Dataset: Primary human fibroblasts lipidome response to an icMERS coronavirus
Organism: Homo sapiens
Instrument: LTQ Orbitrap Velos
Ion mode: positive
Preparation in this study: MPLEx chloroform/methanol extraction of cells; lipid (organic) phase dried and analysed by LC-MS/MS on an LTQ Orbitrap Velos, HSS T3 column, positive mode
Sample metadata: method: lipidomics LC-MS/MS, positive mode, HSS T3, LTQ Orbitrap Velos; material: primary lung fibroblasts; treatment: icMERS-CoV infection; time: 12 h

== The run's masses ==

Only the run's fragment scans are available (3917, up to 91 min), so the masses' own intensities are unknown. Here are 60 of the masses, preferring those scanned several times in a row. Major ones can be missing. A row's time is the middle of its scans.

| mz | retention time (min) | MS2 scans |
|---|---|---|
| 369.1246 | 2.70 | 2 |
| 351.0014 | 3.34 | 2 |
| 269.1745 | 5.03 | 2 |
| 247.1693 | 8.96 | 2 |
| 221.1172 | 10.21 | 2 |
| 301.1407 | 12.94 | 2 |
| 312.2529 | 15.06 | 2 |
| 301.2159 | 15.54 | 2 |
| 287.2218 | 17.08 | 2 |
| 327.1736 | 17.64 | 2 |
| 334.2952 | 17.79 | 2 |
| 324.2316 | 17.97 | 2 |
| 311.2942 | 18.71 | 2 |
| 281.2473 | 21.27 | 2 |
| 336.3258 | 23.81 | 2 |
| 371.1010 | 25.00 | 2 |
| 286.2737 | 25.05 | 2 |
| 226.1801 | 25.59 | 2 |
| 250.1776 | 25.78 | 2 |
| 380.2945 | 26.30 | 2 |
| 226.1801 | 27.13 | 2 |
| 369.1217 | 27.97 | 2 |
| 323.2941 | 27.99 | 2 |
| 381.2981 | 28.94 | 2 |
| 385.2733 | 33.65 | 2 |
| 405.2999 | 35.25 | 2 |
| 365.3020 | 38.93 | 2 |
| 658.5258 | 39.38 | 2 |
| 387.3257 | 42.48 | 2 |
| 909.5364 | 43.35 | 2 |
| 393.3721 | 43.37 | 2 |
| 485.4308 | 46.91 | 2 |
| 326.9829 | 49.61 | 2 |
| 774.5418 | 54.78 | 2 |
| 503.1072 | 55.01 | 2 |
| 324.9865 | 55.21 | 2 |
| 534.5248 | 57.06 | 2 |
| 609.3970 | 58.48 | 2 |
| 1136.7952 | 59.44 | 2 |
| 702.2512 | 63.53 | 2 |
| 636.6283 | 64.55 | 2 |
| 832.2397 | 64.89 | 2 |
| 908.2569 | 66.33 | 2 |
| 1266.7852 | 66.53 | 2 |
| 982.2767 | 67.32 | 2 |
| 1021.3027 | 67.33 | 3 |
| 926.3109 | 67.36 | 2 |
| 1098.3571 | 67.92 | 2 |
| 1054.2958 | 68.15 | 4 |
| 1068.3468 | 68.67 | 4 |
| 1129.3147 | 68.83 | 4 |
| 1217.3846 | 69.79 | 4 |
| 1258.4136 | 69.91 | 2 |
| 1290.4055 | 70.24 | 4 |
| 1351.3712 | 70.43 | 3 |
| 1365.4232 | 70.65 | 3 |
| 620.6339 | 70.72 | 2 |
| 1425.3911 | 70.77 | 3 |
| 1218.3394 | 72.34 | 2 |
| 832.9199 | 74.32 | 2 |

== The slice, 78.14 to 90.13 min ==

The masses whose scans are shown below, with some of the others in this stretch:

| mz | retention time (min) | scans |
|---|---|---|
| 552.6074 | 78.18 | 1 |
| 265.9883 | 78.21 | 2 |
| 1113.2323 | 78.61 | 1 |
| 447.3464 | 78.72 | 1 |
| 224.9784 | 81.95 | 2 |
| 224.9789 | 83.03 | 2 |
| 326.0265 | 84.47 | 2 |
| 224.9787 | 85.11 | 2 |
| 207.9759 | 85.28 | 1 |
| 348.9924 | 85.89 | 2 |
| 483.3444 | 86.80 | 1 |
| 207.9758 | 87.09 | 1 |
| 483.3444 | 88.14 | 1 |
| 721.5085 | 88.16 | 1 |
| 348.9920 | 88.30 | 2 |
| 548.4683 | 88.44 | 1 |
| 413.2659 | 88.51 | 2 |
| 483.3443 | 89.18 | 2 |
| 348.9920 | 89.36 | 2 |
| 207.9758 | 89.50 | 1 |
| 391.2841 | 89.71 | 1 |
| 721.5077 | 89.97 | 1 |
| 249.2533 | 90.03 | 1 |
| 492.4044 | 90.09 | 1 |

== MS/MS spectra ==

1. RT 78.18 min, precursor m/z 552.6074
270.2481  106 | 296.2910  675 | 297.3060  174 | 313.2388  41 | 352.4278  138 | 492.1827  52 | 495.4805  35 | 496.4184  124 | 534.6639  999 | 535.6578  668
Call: Reads as inorganic or metal-containing ion.

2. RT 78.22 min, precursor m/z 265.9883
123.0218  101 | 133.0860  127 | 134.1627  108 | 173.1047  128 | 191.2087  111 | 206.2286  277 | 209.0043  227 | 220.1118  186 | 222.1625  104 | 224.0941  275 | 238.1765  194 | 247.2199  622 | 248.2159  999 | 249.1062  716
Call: Reads as inorganic or metal-containing ion. A better scan would help confirm this.

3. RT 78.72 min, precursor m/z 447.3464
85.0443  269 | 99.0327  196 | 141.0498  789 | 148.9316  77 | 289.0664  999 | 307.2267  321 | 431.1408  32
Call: Tentative composition C28H47O4+. Some main peaks are unassigned, so the spectrum may be mixed.

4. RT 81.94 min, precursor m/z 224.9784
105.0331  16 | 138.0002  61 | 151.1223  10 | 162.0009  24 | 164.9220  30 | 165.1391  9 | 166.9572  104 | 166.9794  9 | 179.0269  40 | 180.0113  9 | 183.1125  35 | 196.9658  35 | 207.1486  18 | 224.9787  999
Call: No formula scored well. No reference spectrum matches.

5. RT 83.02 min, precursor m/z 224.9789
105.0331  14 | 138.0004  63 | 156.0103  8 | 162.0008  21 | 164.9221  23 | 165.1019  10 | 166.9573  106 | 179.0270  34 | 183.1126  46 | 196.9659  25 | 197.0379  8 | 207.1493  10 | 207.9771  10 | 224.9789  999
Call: No formula scored well. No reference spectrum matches.

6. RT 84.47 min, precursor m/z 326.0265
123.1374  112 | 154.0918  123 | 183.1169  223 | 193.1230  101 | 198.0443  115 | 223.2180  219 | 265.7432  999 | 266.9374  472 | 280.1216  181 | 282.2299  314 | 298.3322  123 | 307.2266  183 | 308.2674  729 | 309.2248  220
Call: No formula scored well. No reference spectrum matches.

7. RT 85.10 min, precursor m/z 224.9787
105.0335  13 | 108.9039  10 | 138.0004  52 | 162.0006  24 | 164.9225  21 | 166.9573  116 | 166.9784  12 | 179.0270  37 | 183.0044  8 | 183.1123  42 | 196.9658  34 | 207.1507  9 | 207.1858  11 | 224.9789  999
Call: No formula scored well. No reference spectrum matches.

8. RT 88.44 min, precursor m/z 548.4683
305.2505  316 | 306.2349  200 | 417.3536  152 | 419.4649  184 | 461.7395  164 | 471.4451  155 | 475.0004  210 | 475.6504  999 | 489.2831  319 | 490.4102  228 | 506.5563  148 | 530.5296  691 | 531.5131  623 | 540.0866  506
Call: Tentative composition C34H62NO4+. A better scan would help confirm this. Some main peaks are unassigned, so the spectrum may be mixed.

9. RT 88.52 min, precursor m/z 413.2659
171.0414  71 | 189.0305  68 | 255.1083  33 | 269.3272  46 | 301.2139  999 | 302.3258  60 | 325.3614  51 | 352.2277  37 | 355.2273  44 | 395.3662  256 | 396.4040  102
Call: Fragment formulas: 301.2139 C18H30NaO2+, 171.0414 C9H8NaO2+. Tentative composition C24H38NaO4+.
Ranked candidates for C24H38O4 [M+Na]+: Diisooctyl phthalate, CC(C)CCCCCOC(=O)c1ccccc1C(=O)OCCCCCC(C)C: 10%; none of these: 90%

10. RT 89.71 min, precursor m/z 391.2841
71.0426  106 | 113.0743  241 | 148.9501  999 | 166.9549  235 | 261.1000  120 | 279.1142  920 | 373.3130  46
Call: Tentative composition C24H39O4+. A better scan would help confirm this. Some main peaks are unassigned, so the spectrum may be mixed.

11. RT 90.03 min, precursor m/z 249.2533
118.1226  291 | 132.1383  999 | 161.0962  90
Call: By mass alone: 132.1383 C7H18NO+, 118.1226 C6H16NO+. No formula scored well. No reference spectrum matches.

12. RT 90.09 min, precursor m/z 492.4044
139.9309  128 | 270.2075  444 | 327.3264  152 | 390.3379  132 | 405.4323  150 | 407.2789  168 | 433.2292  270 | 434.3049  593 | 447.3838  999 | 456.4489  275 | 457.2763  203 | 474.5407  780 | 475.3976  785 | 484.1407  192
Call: Losses from the precursor: CH3NO to 447.3838. Peaks explained: 447.3838 C29H51O3+, 390.3379 C25H44NO2+, 327.3264 C21H43O2+. Tentative composition C30H54NO4+.

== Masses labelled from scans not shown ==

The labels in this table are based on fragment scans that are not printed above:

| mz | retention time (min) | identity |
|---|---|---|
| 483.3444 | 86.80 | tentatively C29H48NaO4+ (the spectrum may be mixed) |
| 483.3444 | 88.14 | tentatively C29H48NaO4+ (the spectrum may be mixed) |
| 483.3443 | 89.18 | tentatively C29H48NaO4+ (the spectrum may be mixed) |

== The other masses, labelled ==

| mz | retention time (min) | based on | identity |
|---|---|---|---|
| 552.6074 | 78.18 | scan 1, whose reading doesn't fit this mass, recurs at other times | no label (perhaps background, or a peak's tail) |
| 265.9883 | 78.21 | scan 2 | probably an inorganic or metal-containing ion |
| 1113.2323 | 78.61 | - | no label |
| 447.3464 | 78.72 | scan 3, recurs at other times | tentatively C28H47O4+ (the spectrum may be mixed) (perhaps background, or a peak's tail) |
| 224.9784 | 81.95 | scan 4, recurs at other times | no label (perhaps background, or a peak's tail) |
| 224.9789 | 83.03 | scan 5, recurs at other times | no label (perhaps background, or a peak's tail) |
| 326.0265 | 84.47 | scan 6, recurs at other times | no label (perhaps background, or a peak's tail) |
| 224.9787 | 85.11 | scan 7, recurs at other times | no label (perhaps background, or a peak's tail) |
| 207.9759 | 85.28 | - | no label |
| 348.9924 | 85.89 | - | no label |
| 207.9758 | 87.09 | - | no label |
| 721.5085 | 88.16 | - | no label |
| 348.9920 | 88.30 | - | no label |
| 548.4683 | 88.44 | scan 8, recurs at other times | tentatively C34H62NO4+ (the spectrum may be mixed) (perhaps background, or a peak's tail) |
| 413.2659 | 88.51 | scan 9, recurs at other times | tentatively C24H38NaO4+ (perhaps background, or a peak's tail) |
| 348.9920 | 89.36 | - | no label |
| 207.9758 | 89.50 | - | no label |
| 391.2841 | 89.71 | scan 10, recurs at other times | tentatively C24H39O4+ (the spectrum may be mixed) (perhaps background, or a peak's tail) |
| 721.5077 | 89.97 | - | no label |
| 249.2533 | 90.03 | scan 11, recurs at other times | no label (perhaps background, or a peak's tail) |
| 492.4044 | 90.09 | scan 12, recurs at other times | tentatively C30H54NO4+ (perhaps background, or a peak's tail) |